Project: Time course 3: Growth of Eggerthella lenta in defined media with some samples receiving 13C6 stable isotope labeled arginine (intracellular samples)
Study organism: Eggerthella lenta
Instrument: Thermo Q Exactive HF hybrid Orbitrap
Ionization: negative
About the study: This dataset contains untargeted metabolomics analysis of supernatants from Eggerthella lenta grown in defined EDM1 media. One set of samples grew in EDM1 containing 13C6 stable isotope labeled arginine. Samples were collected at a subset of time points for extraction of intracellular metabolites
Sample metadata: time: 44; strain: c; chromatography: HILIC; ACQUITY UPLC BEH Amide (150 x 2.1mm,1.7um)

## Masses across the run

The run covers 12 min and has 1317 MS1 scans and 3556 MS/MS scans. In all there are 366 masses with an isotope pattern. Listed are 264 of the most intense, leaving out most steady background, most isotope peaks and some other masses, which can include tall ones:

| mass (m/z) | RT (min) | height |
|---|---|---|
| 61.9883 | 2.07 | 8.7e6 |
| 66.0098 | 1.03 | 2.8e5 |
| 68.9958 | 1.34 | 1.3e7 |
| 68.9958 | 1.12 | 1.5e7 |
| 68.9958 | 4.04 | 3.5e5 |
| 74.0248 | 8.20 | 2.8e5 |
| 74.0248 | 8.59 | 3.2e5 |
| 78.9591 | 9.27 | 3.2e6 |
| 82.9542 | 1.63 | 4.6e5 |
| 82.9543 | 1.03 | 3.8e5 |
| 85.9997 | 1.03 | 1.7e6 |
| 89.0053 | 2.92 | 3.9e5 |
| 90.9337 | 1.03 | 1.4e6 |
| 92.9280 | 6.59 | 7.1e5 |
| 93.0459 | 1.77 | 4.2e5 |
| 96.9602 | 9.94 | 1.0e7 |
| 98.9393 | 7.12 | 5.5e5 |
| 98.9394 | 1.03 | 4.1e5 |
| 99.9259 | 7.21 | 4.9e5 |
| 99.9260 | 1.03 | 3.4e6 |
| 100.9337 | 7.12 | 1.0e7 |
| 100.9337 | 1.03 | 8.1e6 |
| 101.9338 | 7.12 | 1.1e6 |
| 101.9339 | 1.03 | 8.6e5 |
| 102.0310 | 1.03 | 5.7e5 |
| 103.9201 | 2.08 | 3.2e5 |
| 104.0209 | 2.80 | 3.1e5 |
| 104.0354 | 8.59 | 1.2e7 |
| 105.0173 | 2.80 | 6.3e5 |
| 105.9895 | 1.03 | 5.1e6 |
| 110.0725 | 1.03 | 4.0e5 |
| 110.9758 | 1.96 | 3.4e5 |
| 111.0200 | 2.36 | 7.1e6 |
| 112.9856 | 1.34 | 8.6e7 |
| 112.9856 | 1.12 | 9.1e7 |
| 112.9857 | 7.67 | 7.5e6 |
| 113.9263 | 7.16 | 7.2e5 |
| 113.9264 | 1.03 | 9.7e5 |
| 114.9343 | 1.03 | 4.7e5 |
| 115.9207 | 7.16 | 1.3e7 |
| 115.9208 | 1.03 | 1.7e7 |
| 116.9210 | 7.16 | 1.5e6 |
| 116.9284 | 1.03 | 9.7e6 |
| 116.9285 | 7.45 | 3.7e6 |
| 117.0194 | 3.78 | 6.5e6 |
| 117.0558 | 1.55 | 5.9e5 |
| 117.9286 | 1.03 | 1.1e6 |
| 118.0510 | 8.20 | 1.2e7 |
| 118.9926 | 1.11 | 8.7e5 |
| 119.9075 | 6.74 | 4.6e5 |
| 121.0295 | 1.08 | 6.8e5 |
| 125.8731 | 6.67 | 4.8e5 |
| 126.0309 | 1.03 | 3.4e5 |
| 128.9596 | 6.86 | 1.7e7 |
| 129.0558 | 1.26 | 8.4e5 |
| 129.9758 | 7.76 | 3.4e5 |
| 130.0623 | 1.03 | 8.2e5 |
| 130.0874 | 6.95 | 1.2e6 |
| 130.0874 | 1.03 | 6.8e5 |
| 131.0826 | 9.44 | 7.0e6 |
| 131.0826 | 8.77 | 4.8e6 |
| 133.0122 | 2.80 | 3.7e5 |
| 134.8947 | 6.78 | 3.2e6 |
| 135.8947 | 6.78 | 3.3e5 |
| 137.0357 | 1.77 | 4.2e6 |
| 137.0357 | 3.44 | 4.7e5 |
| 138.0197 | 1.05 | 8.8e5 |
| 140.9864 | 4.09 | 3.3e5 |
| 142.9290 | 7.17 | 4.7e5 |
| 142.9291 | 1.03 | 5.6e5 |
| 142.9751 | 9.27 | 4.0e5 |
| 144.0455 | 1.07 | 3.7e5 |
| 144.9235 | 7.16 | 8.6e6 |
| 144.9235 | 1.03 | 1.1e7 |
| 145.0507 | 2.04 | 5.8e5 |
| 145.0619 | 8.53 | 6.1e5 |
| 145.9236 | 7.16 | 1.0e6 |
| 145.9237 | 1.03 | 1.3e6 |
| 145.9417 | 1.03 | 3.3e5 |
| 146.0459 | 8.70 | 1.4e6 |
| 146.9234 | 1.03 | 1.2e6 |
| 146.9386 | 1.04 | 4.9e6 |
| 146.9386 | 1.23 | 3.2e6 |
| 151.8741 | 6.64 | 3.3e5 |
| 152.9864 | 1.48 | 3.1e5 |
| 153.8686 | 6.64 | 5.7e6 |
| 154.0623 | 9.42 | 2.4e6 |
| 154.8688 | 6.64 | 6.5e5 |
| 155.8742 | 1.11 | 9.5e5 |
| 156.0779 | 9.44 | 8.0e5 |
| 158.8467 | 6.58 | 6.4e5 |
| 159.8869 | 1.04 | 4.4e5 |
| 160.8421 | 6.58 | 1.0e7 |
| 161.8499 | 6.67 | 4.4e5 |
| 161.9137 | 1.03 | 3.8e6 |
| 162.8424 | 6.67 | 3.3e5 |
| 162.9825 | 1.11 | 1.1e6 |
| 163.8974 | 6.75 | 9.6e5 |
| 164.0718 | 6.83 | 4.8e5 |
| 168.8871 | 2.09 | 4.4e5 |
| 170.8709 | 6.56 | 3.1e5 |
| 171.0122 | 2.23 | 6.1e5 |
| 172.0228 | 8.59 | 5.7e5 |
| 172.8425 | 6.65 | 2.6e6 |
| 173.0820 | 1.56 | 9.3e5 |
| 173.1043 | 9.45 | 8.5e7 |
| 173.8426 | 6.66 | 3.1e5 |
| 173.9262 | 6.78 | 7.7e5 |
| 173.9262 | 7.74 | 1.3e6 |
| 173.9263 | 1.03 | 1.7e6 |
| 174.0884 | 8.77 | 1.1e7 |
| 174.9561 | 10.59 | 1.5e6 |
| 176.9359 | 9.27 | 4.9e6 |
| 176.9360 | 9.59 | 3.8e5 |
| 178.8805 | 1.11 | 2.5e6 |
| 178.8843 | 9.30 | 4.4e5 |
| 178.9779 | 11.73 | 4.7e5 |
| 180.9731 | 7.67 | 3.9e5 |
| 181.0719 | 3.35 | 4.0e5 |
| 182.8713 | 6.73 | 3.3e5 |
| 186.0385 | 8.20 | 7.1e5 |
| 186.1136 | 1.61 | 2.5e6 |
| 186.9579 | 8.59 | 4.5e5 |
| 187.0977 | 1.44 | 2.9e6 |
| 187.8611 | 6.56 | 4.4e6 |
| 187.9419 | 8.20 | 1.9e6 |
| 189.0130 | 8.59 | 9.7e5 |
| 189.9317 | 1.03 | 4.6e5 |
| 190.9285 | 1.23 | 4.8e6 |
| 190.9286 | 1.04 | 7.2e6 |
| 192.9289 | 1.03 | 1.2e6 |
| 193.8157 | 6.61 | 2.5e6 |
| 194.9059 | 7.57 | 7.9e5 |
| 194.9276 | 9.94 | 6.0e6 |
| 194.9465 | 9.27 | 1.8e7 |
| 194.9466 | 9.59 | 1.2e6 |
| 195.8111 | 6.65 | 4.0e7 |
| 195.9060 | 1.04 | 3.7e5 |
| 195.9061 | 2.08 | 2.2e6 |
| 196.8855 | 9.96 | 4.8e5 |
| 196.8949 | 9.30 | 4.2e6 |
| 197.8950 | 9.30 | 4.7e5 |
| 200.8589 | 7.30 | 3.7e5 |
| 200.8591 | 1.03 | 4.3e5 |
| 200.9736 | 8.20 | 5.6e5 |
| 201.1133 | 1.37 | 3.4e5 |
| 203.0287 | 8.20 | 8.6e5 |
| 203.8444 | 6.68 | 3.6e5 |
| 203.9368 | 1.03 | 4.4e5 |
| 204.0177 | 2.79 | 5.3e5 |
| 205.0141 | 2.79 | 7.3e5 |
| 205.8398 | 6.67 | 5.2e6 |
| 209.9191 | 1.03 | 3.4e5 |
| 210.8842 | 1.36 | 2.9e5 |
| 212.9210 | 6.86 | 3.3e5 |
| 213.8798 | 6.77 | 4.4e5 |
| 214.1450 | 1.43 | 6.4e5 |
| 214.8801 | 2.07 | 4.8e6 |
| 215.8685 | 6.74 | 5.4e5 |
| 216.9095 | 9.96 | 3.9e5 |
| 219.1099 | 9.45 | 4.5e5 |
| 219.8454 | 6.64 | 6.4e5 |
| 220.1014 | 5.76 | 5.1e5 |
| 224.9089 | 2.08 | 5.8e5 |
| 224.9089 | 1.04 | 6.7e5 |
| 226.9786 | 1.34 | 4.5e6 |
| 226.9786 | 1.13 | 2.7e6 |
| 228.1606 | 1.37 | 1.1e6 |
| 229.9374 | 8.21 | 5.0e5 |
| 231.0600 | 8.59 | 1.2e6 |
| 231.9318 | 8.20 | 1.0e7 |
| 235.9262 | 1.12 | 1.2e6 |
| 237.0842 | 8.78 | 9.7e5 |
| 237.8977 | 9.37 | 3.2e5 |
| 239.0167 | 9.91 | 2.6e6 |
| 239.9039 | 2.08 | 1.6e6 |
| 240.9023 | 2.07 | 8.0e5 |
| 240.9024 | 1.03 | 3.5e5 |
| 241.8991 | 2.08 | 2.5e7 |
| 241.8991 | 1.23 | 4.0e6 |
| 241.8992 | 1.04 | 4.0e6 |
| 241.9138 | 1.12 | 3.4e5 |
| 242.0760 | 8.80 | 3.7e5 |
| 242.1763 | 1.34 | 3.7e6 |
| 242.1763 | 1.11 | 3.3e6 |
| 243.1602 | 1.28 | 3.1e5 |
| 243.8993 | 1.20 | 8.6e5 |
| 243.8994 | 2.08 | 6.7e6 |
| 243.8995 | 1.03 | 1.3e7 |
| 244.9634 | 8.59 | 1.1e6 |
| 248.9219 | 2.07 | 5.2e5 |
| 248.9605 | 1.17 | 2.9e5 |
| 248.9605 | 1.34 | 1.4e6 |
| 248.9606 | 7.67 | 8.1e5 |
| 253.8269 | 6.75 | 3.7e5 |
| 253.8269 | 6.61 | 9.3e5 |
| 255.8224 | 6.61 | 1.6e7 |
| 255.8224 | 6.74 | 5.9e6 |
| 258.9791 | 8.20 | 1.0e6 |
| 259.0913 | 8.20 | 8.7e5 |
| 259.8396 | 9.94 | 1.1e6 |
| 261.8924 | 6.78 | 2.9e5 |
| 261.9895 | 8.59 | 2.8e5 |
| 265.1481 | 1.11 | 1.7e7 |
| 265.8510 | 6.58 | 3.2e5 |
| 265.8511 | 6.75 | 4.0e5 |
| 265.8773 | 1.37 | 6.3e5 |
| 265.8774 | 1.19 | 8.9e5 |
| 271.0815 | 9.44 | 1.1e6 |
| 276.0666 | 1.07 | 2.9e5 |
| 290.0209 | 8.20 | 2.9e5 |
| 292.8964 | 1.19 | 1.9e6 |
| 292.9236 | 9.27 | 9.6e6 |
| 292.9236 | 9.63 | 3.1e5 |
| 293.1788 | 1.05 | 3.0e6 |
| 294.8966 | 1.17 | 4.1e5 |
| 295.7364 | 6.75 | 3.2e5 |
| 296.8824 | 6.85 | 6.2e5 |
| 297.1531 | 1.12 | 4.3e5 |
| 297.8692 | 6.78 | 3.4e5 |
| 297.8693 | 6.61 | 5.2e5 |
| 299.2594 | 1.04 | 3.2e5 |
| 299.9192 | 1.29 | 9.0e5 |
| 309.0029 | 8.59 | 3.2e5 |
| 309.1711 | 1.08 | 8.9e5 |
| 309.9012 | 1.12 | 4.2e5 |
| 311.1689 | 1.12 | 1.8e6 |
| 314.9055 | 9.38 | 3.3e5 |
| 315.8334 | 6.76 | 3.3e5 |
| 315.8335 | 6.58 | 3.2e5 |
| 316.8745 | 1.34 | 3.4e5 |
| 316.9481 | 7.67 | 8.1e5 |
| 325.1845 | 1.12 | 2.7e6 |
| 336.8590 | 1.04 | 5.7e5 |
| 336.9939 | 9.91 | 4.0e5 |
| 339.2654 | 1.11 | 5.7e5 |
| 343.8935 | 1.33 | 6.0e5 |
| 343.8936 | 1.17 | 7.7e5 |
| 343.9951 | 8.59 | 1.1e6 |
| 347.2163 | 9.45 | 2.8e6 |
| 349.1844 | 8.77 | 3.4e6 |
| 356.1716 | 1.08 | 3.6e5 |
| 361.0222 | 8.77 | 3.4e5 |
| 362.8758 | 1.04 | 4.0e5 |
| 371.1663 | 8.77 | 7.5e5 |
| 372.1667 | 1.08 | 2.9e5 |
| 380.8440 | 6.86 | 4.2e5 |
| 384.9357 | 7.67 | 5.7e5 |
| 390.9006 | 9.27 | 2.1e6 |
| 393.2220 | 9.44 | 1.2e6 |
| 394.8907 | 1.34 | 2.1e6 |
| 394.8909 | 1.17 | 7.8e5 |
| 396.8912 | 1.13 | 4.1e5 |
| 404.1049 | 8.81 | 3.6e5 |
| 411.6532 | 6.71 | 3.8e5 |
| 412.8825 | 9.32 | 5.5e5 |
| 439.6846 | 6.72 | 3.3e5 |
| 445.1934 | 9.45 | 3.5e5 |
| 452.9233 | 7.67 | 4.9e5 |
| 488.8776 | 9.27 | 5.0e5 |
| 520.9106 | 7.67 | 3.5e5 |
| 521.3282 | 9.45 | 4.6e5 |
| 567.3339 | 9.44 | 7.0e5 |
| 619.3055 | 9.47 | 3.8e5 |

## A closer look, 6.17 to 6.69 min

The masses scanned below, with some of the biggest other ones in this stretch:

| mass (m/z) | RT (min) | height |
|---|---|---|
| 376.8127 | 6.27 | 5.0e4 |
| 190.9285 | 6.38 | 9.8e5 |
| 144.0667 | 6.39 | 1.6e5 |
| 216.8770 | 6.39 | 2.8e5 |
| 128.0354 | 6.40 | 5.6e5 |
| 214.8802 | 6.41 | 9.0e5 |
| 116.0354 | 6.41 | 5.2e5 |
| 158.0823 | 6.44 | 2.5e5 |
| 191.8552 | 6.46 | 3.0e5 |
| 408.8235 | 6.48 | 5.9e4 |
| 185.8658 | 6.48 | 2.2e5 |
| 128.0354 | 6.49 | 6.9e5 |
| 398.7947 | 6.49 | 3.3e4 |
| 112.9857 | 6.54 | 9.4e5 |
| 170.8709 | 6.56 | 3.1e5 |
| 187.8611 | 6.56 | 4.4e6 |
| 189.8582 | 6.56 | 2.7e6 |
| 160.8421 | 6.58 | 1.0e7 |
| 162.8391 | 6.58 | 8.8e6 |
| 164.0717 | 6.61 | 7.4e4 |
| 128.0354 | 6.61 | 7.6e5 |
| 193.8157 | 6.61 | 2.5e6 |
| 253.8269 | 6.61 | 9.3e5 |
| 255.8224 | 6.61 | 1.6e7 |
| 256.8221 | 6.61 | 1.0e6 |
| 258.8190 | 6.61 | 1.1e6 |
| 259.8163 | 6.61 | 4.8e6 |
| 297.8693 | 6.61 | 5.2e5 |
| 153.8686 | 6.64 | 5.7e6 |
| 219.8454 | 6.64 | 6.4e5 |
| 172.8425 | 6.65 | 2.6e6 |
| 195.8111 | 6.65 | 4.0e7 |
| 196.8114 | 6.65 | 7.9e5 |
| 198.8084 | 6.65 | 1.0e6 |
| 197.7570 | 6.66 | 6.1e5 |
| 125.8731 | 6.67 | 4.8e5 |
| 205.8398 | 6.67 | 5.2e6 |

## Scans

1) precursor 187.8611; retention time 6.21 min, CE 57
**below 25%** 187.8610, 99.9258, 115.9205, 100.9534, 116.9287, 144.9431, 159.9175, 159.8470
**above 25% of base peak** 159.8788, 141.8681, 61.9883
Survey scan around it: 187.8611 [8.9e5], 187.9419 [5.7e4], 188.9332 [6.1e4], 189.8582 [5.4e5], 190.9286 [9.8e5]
Likely inorganic or metal-containing ion. (p = 0.80)

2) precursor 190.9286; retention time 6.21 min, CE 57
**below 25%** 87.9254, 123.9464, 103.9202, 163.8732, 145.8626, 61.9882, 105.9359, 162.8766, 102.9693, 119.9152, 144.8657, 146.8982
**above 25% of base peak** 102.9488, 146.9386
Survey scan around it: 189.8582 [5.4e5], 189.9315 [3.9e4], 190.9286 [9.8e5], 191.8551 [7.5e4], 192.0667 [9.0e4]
Likely inorganic or metal-containing ion. (p = 0.80)

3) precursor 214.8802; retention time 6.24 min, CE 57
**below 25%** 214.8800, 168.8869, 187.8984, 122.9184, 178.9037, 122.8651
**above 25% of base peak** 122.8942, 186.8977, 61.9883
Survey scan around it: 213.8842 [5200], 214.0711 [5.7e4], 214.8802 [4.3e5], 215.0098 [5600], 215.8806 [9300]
Likely inorganic or metal-containing ion. (p = 0.80)

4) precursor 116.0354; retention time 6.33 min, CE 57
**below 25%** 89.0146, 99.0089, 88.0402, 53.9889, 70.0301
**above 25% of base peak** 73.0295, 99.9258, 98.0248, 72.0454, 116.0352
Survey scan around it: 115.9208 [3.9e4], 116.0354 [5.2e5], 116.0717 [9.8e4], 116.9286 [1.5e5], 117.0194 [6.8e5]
The ion is C4H6NO3-. (p = 1.00).
Annotated peaks:
- 70.0301 C3H4NO- (loss of CH2O2)
- 72.0454 C3H6NO- (loss of CO2)
- 73.0295 C3H5O2- (loss of HNCO)
- 88.0402 C3H6NO2- (loss of CO)
- 98.0248 C4H4NO2- (loss of H2O)
- 99.0089 C4H3O3- (loss of NH3)
- 116.0352 C4H6NO3- precursor

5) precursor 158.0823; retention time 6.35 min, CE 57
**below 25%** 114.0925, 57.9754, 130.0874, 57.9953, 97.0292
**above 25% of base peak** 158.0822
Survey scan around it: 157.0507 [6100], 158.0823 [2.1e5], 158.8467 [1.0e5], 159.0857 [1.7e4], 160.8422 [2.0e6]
Ion C7H12NO3-, likely [M-H]- of C7H13NO3; structure open. (p = 0.80).
Possible structures for C7H13NO3 [M-H]- (probability):
- 0.14 2-formamido-4-methylpentanoic acid, CC(C)CC(NC=O)C(=O)O
- 0.07 5-formamido-2-methylpentanoic acid, CC(CCCNC=O)C(=O)O
- 0.05 2-ethyl-4-formamidobutanoic acid, CCC(CCNC=O)C(=O)O
- 0.74 none of these
Annotated peaks:
- 97.0292 C5H5O2- (loss of C2H7NO)
- 114.0925 C6H12NO- (loss of CO2)
- 130.0874 C6H12NO2- (loss of CO)
- 158.0822 C7H12NO3- precursor

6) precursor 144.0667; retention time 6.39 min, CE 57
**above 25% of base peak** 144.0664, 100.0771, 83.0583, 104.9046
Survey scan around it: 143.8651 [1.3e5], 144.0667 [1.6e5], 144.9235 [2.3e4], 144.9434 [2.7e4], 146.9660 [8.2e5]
Ion C6H10NO3-, likely [M-H]- of C6H11NO3; structure open.

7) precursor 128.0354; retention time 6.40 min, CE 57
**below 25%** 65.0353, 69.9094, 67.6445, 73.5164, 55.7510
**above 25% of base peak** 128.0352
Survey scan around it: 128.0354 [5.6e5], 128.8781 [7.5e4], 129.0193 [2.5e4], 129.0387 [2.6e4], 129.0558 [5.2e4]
The ion is C5H6NO3-. This scan alone may not settle the call.

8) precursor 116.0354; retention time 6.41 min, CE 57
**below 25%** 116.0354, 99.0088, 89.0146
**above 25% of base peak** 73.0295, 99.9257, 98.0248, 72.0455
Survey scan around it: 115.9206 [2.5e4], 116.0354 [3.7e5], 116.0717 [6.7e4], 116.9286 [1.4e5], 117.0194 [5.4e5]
The ion is C4H6NO3-. (p = 1.00).
Annotated peaks:
- 72.0455 C3H6NO- (loss of CO2)
- 73.0295 C3H5O2- (loss of HNCO)
- 98.0248 C4H4NO2- (loss of H2O)
- 99.0088 C4H3O3- (loss of NH3)
- 116.0354 C4H6NO3- precursor

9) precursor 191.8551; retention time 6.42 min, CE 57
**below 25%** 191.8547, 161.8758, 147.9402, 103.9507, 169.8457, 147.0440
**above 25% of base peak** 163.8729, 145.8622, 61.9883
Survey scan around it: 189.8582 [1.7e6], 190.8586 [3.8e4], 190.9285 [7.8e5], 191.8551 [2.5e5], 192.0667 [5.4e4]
Likely inorganic or metal-containing ion. (p = 0.80)

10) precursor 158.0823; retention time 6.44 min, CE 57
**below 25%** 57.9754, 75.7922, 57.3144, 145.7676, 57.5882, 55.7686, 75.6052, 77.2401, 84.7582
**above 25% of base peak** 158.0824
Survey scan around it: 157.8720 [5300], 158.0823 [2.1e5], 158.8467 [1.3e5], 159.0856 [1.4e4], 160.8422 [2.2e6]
The ion is C7H12NO3-. This scan alone may not settle the call.

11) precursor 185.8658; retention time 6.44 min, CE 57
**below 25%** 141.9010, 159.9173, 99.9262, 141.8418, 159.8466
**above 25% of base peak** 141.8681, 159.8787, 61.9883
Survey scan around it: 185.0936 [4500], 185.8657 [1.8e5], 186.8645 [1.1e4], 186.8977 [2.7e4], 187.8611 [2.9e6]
Likely inorganic or metal-containing ion. (p = 0.80)

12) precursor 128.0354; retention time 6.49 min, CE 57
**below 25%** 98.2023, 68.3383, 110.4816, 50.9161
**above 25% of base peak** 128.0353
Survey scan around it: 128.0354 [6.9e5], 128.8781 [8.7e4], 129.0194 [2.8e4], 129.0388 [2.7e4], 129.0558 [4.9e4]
The ion is C5H6NO3-. This scan alone may not settle the call.

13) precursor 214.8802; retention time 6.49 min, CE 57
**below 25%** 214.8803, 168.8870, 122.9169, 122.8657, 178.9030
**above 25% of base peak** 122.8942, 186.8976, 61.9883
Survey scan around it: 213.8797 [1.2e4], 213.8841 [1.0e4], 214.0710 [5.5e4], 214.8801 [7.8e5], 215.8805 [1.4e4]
Likely inorganic or metal-containing ion. (p = 0.80)

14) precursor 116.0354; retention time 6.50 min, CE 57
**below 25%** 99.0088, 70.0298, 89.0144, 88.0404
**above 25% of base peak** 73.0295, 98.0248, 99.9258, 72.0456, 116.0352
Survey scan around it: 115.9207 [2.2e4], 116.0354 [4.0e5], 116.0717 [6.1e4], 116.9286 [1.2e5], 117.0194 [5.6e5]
The ion is C4H6NO3-. (p = 1.00).
Annotated peaks:
- 70.0298 C3H4NO- (loss of CH2O2)
- 72.0456 C3H6NO- (loss of CO2)
- 73.0295 C3H5O2- (loss of HNCO)
- 88.0404 C3H6NO2- (loss of CO)
- 98.0248 C4H4NO2- (loss of H2O)
- 99.0088 C4H3O3- (loss of NH3)
- 116.0352 C4H6NO3- precursor

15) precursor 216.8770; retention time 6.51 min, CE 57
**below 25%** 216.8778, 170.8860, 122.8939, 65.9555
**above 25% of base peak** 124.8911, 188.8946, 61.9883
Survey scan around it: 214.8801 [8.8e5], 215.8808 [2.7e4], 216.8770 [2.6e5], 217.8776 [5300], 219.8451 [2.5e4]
Likely inorganic or metal-containing ion. (p = 0.80)

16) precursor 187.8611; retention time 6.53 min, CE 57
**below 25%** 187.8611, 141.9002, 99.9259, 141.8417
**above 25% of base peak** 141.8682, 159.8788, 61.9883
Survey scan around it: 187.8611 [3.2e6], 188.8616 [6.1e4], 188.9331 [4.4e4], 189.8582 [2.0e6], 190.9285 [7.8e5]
Likely inorganic or metal-containing ion. (p = 0.80)

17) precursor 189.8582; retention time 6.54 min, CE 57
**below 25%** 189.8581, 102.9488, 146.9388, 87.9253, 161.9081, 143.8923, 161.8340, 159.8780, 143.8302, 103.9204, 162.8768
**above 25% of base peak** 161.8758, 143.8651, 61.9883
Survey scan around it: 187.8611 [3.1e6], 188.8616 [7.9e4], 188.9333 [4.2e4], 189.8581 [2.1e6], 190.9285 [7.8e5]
Likely inorganic or metal-containing ion. This scan alone may not settle the call. (p = 0.78)

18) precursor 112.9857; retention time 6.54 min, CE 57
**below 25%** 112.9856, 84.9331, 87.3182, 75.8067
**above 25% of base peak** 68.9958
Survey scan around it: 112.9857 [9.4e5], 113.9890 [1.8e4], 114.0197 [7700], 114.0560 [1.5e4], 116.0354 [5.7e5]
[M-H]- of C2HF3O2; best candidate, uncertain: Trifluoroacetic acid, O=C(O)C(F)(F)F. This scan alone may not settle the call. (p = 0.66).
Possible structures for C2HF3O2 [M-H]- (probability):
- 0.66 Trifluoroacetic acid, O=C(O)C(F)(F)F
- 0.04 2,2-difluoro-2-hydroxyacetyl fluoride, O=C(F)C(O)(F)F
- 0.30 none of these
Annotated peaks:
- 68.9958 CF3- (loss of CO2)
- 112.9856 C2F3O2- precursor

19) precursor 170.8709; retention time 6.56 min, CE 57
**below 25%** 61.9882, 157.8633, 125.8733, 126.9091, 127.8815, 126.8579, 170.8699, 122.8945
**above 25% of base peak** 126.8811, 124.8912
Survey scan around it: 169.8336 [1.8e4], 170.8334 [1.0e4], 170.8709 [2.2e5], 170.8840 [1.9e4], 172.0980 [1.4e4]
Likely inorganic or metal-containing ion. (p = 0.80)

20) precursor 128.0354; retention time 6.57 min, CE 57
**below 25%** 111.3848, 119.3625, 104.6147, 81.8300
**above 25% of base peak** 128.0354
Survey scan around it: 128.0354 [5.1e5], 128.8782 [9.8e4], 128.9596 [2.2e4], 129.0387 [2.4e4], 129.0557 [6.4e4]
The ion is C5H6NO3-. This scan alone may not settle the call.

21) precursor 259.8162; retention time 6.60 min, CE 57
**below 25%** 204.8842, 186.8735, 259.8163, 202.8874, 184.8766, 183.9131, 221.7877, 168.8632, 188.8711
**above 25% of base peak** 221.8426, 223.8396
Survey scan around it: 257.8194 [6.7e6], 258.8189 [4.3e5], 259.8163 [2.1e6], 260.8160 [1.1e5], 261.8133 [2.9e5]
Likely inorganic or metal-containing ion. (p = 0.80)

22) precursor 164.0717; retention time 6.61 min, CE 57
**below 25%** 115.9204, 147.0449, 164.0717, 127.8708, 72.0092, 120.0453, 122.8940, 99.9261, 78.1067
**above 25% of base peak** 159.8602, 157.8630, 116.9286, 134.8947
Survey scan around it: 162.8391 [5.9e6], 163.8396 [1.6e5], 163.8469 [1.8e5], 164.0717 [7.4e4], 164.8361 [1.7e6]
The ion is C9H10NO2-. Much of the strong signal is not assigned to this ion. The spectrum may be mixed.

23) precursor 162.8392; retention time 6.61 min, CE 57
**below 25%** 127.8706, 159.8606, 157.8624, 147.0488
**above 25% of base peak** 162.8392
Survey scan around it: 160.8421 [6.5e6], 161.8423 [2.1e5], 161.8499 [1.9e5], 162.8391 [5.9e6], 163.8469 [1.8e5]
Likely inorganic or metal-containing ion. (p = 0.80)

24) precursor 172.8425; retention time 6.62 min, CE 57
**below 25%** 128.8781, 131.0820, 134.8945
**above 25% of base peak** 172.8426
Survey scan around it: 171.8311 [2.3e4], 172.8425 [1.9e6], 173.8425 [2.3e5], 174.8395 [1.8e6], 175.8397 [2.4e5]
Likely inorganic or metal-containing ion. (p = 0.80)

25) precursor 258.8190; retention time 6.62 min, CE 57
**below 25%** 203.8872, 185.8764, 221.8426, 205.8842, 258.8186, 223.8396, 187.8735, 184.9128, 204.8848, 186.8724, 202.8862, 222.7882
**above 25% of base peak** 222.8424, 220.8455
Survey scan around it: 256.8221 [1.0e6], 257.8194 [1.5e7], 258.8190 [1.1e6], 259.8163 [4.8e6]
Likely inorganic or metal-containing ion. (p = 0.80)

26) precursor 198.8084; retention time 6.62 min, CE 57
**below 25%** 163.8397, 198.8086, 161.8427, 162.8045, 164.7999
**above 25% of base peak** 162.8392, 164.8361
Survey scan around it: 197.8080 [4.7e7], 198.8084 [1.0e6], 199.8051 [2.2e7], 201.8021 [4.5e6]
Likely inorganic or metal-containing ion. (p = 0.80)

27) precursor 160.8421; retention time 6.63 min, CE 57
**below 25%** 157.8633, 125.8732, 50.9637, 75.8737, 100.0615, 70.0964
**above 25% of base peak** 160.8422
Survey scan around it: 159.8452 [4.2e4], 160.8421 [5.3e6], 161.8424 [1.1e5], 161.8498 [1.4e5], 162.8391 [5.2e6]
Likely inorganic or metal-containing ion. This scan alone may not settle the call. (p = 0.78)

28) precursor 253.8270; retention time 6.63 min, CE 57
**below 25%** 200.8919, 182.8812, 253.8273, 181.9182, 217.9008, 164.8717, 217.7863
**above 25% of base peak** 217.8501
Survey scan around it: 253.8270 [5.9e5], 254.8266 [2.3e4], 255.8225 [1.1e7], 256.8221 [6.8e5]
Likely inorganic or metal-containing ion. (p = 0.80)

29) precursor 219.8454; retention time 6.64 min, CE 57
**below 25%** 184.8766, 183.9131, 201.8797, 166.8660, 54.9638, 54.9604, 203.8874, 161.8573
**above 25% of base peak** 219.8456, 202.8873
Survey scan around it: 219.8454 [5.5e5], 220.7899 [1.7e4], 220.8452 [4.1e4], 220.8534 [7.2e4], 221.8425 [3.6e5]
Likely inorganic or metal-containing ion. (p = 0.80)

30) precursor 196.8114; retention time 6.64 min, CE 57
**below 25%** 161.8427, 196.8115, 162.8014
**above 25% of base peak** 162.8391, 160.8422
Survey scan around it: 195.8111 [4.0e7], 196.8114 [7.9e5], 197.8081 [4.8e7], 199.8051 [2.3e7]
Likely inorganic or metal-containing ion. (p = 0.80)

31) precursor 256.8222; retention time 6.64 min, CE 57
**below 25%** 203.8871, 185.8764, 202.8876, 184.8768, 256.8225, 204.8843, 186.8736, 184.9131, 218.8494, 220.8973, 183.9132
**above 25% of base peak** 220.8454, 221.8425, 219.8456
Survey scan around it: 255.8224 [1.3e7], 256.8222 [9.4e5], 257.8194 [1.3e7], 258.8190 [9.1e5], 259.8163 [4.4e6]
Likely inorganic or metal-containing ion. (p = 0.80)

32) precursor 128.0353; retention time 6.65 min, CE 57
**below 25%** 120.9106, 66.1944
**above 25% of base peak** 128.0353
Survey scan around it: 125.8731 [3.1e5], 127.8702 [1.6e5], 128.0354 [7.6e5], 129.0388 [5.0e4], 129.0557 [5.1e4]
The ion is C5H6NO3-. This scan alone may not settle the call.

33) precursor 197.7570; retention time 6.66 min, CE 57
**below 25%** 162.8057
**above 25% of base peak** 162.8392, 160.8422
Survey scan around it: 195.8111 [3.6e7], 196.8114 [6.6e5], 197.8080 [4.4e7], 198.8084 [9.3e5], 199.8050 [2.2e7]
Likely inorganic or metal-containing ion. (p = 0.80) The spectrum may be mixed.

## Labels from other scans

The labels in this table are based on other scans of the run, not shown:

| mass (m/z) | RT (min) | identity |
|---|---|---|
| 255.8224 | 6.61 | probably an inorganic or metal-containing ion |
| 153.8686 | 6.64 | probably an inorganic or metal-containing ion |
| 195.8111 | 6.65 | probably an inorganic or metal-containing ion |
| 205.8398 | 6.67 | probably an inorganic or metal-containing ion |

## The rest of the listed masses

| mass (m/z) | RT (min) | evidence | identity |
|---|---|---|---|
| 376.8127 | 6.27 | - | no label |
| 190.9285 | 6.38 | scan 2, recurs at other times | probably an inorganic or metal-containing ion (perhaps background, or a peak's tail) |
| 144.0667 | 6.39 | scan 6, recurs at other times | probably C6H11NO3 [M-H]- (perhaps background, or a peak's tail) |
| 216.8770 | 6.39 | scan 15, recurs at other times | probably an inorganic or metal-containing ion (perhaps background, or a peak's tail) |
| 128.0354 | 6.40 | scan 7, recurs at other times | probably C5H6NO3- (perhaps background, or a peak's tail) |
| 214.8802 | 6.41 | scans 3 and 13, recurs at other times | probably an inorganic or metal-containing ion (perhaps background, or a peak's tail) |
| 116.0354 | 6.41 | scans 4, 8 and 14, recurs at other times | C4H6NO3- (perhaps background, or a peak's tail) |
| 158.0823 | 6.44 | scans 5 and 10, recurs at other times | probably C7H13NO3 [M-H]- (perhaps background, or a peak's tail) |
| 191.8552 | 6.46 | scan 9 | probably an inorganic or metal-containing ion |
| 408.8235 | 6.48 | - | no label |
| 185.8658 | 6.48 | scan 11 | probably an inorganic or metal-containing ion |
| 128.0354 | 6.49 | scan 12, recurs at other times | probably C5H6NO3- (perhaps background, or a peak's tail) |
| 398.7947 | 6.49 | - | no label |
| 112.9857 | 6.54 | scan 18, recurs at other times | tentatively Trifluoroacetic acid, C2HF3O2 [M-H]-, usually a lab contaminant (perhaps background, or a peak's tail) |
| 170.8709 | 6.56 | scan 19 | probably an inorganic or metal-containing ion |
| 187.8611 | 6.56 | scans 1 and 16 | probably an inorganic or metal-containing ion |
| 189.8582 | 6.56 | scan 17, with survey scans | probably an isotope peak of 187.8611 |
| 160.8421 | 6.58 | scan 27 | probably an inorganic or metal-containing ion |
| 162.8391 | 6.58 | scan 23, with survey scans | probably an isotope peak of 160.8421 |
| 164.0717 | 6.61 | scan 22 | probably C9H10NO2- (the spectrum may be mixed) |
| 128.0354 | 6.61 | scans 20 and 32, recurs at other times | probably C5H6NO3- (perhaps background, or a peak's tail) |
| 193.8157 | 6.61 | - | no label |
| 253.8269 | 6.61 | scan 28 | probably an inorganic or metal-containing ion |
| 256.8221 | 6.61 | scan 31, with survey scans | probably an isotope peak of 255.8224 |
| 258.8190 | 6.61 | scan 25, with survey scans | probably an isotope peak of 255.8224 |
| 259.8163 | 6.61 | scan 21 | probably an inorganic or metal-containing ion |
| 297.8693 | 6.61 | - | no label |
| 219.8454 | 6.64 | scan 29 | probably an inorganic or metal-containing ion |
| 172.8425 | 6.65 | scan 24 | probably an inorganic or metal-containing ion |
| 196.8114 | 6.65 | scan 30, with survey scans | probably an isotope peak of 195.8111 |
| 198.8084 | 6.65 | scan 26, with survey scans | probably an isotope peak of 195.8111 |
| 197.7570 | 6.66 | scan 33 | probably an inorganic or metal-containing ion |
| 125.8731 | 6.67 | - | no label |